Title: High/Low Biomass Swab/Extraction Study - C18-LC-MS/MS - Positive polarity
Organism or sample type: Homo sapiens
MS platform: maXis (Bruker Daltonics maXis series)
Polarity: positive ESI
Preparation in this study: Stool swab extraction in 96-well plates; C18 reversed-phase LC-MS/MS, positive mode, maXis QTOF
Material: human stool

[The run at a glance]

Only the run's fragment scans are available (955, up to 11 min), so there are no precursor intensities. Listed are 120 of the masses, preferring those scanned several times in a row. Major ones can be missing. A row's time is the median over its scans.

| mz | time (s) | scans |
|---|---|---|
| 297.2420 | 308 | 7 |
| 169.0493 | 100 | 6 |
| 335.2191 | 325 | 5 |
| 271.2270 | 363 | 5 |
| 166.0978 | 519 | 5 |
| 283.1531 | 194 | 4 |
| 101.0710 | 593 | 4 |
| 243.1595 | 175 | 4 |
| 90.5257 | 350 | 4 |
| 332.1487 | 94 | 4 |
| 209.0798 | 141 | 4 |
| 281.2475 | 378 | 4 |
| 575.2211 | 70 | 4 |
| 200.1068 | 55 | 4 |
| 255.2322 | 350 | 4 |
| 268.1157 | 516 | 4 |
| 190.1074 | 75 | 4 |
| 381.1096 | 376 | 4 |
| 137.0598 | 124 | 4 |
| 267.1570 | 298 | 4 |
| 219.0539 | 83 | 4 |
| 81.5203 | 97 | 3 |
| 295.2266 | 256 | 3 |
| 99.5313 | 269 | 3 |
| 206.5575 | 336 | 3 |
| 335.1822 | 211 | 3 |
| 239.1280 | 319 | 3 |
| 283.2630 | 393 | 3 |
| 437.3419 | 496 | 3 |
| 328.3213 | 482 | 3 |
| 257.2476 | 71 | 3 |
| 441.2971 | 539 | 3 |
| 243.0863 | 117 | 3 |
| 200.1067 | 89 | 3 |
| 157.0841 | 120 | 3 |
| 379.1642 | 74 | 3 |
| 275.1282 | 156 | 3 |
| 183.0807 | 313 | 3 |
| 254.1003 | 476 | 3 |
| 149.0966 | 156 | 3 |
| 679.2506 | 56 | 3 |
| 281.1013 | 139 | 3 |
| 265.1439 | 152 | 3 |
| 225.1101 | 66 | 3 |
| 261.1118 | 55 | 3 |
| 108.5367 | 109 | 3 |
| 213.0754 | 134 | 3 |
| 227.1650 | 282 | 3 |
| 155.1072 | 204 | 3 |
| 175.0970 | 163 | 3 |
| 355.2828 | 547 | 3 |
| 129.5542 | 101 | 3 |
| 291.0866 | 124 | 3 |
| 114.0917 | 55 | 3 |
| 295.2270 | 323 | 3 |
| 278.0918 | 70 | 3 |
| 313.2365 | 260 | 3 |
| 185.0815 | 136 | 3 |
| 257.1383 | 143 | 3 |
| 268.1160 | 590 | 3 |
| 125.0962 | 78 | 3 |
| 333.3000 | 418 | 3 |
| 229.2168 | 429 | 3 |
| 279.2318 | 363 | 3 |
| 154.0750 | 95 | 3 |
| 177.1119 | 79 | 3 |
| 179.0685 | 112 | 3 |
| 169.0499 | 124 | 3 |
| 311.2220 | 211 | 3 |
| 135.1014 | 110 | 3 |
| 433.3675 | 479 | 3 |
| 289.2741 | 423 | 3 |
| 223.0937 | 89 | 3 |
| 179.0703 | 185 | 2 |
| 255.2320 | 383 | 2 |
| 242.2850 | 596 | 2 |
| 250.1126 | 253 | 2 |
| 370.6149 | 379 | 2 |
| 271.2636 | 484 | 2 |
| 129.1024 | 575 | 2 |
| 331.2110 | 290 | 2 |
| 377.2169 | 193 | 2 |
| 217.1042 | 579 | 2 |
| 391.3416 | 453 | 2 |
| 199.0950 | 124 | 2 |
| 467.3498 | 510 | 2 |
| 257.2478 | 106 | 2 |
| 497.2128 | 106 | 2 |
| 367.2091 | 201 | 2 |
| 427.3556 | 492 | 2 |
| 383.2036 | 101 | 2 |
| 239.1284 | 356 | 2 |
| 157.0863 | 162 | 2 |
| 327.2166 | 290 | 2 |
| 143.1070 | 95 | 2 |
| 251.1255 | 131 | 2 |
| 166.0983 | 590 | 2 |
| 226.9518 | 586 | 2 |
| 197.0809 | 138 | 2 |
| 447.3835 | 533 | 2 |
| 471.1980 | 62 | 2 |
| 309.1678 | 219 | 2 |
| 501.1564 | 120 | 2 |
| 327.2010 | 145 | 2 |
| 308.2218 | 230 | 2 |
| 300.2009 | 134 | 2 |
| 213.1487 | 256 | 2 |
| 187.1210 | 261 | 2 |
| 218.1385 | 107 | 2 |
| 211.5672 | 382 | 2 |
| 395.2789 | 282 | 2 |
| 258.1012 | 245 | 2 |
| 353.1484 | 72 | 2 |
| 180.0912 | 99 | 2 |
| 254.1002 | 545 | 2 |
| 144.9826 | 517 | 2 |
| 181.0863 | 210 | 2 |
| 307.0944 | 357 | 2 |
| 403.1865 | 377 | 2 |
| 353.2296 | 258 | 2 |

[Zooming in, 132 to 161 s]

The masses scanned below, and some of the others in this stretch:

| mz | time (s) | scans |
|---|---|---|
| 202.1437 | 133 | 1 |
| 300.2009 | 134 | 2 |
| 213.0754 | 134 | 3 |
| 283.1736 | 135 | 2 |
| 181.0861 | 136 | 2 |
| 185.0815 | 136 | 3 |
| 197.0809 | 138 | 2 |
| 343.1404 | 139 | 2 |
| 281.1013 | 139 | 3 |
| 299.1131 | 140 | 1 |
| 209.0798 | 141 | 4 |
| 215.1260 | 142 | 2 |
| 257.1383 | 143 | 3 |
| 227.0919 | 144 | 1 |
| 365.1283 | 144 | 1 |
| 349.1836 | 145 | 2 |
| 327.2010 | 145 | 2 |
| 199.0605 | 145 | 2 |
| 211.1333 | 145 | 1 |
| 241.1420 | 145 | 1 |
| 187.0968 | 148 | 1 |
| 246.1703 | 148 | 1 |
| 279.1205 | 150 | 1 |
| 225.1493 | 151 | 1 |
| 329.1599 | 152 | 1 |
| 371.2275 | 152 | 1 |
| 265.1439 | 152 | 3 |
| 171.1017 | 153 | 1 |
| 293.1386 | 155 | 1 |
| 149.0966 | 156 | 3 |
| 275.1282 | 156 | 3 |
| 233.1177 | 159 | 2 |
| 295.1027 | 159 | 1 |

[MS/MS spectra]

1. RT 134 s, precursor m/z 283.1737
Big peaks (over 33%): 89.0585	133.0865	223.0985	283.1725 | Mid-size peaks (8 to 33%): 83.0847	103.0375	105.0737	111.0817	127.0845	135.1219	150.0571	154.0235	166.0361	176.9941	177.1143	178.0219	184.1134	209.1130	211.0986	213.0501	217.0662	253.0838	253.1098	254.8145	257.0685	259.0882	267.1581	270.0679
Ion formula C12H27O7+; adduct and structure open. A better scan would help confirm this. Some main peaks are unassigned, so the spectrum may be mixed.

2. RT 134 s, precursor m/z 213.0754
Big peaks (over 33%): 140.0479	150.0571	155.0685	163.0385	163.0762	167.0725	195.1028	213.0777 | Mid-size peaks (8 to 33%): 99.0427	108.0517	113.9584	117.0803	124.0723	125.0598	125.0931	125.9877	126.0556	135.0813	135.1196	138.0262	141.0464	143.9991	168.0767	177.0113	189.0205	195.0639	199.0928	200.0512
Ion formula probably C10H13O5+. Some main peaks are unassigned, so the spectrum may be mixed.

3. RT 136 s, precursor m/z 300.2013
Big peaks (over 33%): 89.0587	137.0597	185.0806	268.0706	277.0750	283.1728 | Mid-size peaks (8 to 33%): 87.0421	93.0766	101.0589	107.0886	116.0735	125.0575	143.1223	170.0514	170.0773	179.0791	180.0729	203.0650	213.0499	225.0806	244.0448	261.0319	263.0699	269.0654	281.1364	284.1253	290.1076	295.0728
Ion formula C12H30NO7+; adduct and structure open. A better scan would help confirm this. Some main peaks are unassigned, so the spectrum may be mixed.

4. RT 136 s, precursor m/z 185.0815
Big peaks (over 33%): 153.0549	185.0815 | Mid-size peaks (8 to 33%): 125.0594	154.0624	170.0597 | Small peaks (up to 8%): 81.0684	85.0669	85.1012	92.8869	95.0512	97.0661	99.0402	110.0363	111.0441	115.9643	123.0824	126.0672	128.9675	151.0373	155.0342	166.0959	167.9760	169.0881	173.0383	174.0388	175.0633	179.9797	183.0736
Ion formula C9H13O4+; adduct and structure open. Confidence 0.99.
Structure candidates for C9H12O4 [M+H]+, most likely first: 25% 3,4,5-Trimethoxyphenol, COc1cc(O)cc(OC)c1OC | 9% 2,4,5-trimethoxyphenol, COc1cc(OC)c(OC)cc1O | 66% something else

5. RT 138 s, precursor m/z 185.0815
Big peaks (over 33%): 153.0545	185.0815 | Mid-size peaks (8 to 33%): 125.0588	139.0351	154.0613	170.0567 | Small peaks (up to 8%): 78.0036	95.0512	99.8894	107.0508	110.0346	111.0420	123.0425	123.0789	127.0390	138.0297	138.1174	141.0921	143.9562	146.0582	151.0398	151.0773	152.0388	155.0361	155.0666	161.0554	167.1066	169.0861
C9H13O4+; most likely C9H12O4 as [M+H]+. No structure assigned. A better scan would help confirm this. Confidence 0.93.
Structure candidates for C9H12O4 [M+H]+, most likely first: 40% 3,4,5-Trimethoxyphenol, COc1cc(O)cc(OC)c1OC | 6% 2,4,5-trimethoxyphenol, COc1cc(OC)c(OC)cc1O | 5% 2,3,5-trimethoxyphenol, COc1cc(O)c(OC)c(OC)c1 | 3% 2,4,6-Trimethoxyphenol, COc1cc(OC)c(O)c(OC)c1 | 46% something else

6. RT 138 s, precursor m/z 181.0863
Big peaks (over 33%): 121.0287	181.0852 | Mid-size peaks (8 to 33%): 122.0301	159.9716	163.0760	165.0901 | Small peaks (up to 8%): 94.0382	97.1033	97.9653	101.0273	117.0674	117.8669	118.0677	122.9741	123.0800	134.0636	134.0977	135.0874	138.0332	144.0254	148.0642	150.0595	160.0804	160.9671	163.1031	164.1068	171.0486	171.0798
C10H13O3+; most likely C10H12O3 as [M+H]+. No structure assigned. Confidence 0.90.
Structure candidates for C10H12O3 [M+H]+, most likely first: 10% Isopropylparaben, CC(C)OC(=O)c1ccc(O)cc1 | 4% Propyl 2-furanacrylate, CCCOC(=O)C=Cc1ccco1 | 86% something else

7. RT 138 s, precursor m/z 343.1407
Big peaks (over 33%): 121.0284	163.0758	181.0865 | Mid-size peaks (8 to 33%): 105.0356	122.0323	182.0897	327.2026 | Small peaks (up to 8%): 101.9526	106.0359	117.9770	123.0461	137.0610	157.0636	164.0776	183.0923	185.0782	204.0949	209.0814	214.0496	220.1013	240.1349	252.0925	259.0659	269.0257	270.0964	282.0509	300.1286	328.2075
C16H23O8+; most likely C16H22O8 as [M+H]+. No structure assigned. Confidence 0.94.
Structure candidates for C16H22O8 [M+H]+, most likely first: 33% CC(CC(=O)c1ccc(O)cc1)OC1OC(CO)C(O)C(O)C1O | 3% CC(O)CC(=O)c1ccc(OC2OC(CO)C(O)C(O)C2O)cc1 (in silico) | 64% something else

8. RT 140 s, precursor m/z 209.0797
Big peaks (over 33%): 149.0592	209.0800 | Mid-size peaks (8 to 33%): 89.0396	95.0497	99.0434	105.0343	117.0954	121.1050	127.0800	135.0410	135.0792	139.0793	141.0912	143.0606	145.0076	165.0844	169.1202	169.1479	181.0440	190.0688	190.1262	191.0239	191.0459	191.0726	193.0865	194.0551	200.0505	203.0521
Ion formula probably C9H14NaO4+. A better scan would help confirm this.

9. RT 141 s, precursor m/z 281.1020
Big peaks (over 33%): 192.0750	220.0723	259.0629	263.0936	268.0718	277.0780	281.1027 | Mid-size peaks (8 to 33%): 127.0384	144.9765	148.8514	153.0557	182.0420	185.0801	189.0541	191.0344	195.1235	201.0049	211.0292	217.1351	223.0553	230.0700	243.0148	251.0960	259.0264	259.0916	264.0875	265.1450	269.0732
Ion formula probably C14H17O6+. May be an in-source fragment. Some main peaks are unassigned, so the spectrum may be mixed.

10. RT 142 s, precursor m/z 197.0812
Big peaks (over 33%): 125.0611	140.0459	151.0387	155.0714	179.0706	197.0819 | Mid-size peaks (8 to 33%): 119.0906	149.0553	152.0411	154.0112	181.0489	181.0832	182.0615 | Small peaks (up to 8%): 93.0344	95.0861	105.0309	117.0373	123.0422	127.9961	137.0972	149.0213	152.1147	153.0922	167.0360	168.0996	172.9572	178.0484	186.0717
C10H13O4+; most likely C10H12O4 as [M+H]+. No structure assigned. Confidence 0.75.

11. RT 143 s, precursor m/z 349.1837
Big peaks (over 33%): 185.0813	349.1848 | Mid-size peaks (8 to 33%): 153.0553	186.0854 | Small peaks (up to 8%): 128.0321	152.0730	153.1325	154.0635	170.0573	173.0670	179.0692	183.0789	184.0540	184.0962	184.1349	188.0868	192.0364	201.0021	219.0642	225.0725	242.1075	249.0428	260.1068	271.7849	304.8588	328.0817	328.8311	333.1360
Tentatively heptaethylene glycol, OCCOCCOCCOCCOCCOCCOCCO or a related isomer (C14H30O8, [M+Na]+). Another ion of the same compound would help confirm this. Confidence 0.63.

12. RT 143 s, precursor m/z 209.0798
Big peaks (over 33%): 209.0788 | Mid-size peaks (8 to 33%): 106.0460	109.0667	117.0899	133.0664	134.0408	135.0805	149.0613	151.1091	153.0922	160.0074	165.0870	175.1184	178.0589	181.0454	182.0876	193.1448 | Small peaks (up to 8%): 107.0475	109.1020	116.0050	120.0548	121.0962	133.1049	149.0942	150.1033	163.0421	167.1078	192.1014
Ion formula probably C9H14NaO4+. A better scan would help confirm this.

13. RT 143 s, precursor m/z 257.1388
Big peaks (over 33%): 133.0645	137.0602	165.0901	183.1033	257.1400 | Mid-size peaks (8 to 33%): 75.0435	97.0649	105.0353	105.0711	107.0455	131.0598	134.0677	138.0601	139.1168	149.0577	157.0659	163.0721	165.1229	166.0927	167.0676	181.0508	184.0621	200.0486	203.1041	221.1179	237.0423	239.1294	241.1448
C13H21O5+; most likely C13H20O5 as [M+H]+. No structure assigned. Confidence 0.83.
Structure candidates for C13H20O5 [M+H]+, most likely first: 20% 2-[4-(3-Hydroxypropyl)-2-methoxyphenoxy]-1,3-propanediol, COc1cc(CCCO)ccc1OC(CO)CO | 4% 1-[4-(3-hydroxypropyl)-2-methoxyphenoxy]propane-1,3-diol, COc1cc(CCCO)ccc1OC(O)CCO | 76% something else

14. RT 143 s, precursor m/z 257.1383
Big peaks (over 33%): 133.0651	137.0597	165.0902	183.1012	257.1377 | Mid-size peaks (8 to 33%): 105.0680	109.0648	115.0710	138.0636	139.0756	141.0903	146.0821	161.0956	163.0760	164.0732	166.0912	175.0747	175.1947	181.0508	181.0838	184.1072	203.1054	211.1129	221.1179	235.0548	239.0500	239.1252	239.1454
Ion formula probably C13H21O5+. Confidence 0.84.

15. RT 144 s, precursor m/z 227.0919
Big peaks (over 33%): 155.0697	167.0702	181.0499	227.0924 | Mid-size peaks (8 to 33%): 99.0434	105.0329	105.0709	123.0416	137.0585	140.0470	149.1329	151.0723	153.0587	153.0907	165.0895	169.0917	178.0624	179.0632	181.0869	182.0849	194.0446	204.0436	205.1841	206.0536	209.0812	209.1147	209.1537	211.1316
Ion formula C11H15O5+; adduct and structure open. Confidence 0.99.

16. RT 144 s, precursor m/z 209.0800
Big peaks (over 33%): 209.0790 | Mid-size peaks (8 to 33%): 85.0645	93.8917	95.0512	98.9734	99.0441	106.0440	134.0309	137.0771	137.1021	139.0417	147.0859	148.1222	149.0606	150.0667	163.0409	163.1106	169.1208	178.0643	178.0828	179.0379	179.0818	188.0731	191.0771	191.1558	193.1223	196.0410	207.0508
Ion formula probably C9H14NaO4+. A better scan would help confirm this. Some main peaks are unassigned, so the spectrum may be mixed.

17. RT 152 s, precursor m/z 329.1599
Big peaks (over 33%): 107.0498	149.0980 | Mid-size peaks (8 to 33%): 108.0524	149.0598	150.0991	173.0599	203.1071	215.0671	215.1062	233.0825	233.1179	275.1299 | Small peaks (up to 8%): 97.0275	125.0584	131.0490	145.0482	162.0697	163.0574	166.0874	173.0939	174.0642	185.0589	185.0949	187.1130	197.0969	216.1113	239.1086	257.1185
C16H25O7+; most likely C16H24O7 as [M+H]+. No structure assigned. Confidence 0.97.
Structure candidates for C16H24O7 [M+H]+, most likely first: 47% Rhododendrin, CC(CCc1ccc(O)cc1)OC1OC(CO)C(O)C(O)C1O | 10% CC(O)CCc1ccc(OC2OC(CO)C(O)C(O)C2O)cc1 | 43% something else

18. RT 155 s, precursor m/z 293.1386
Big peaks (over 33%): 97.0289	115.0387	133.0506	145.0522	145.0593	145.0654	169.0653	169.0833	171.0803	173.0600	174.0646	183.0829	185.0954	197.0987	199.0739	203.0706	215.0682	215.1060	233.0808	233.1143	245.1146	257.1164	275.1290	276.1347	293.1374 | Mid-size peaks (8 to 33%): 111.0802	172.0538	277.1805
Ion formula probably C16H21O5+. Confidence 0.89.

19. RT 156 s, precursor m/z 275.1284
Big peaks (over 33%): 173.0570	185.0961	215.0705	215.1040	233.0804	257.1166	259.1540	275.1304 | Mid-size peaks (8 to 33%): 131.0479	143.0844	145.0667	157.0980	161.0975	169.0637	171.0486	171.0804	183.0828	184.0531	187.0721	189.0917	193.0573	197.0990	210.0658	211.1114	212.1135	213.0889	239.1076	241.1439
Ion formula C16H19O4+; adduct and structure open. Confidence 0.98.

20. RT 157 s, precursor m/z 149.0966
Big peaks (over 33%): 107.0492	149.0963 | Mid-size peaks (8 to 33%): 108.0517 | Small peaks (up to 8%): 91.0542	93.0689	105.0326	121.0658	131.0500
Ion formula C10H13O+; adduct and structure open. Confidence 1.00.

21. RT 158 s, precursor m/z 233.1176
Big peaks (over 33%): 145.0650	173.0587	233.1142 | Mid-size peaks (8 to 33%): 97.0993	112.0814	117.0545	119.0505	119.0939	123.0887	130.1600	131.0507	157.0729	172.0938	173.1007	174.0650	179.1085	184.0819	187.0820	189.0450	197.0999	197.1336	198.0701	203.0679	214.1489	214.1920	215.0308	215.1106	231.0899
Ion formula C14H17O3+; adduct and structure open.

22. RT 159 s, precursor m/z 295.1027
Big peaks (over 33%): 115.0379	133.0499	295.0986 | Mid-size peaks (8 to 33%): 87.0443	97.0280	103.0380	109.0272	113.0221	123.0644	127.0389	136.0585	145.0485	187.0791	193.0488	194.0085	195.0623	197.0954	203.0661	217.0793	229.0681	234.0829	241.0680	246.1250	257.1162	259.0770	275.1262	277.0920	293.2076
Ion formula C11H19O9+; adduct and structure open. Confidence 0.95.

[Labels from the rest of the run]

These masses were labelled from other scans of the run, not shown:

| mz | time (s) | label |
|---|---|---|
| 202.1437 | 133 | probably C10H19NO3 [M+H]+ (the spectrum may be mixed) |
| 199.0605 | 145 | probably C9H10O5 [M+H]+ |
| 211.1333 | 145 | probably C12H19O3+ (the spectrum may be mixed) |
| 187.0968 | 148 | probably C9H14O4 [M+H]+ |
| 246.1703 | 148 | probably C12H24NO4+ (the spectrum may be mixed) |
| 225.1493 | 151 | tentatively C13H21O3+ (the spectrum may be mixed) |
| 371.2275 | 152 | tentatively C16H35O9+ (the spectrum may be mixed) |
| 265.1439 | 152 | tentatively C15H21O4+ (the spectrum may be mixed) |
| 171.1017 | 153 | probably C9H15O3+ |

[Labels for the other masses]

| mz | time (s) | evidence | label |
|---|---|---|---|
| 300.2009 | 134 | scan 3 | probably C12H30NO7+ (the spectrum may be mixed) |
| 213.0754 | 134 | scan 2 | tentatively C10H13O5+ (the spectrum may be mixed) |
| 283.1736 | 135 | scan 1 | probably C12H27O7+ (the spectrum may be mixed) |
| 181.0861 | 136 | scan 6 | probably C10H12O3 [M+H]+ |
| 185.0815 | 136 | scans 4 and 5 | probably C9H12O4 [M+H]+ |
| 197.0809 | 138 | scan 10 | probably C10H12O4 [M+H]+ |
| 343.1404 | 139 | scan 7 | probably C16H22O8 [M+H]+ |
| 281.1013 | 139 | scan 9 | tentatively C14H17O6+ (the spectrum may be mixed) |
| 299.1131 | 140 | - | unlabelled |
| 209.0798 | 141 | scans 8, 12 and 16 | tentatively C9H14NaO4+ |
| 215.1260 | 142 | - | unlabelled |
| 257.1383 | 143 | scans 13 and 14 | probably C13H20O5 [M+H]+ |
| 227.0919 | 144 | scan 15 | C11H15O5+ |
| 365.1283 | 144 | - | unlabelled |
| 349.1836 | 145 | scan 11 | tentatively heptaethylene glycol or an isomer, C14H30O8 [M+Na]+, usually a lab contaminant |
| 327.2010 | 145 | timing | probably [M+H]+ of the molecule that gives 349.1836 (tentatively heptaethylene glycol or an isomer), usually a lab contaminant |
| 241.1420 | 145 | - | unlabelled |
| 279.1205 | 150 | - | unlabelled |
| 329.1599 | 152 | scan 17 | probably C16H24O7 [M+H]+ |
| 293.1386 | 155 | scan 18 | tentatively C16H21O5+ |
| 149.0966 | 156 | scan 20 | C10H13O+ |
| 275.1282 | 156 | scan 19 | C16H19O4+ |
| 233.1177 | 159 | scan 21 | probably C14H17O3+ |
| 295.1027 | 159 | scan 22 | C11H19O9+ |

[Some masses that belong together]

- At 145 s, 2 masses probably come from one molecule, tentatively heptaethylene glycol or an isomer (C14H30O8), usually a lab contaminant: 349.1836 [M+Na]+ and 327.2010 [M+H]+.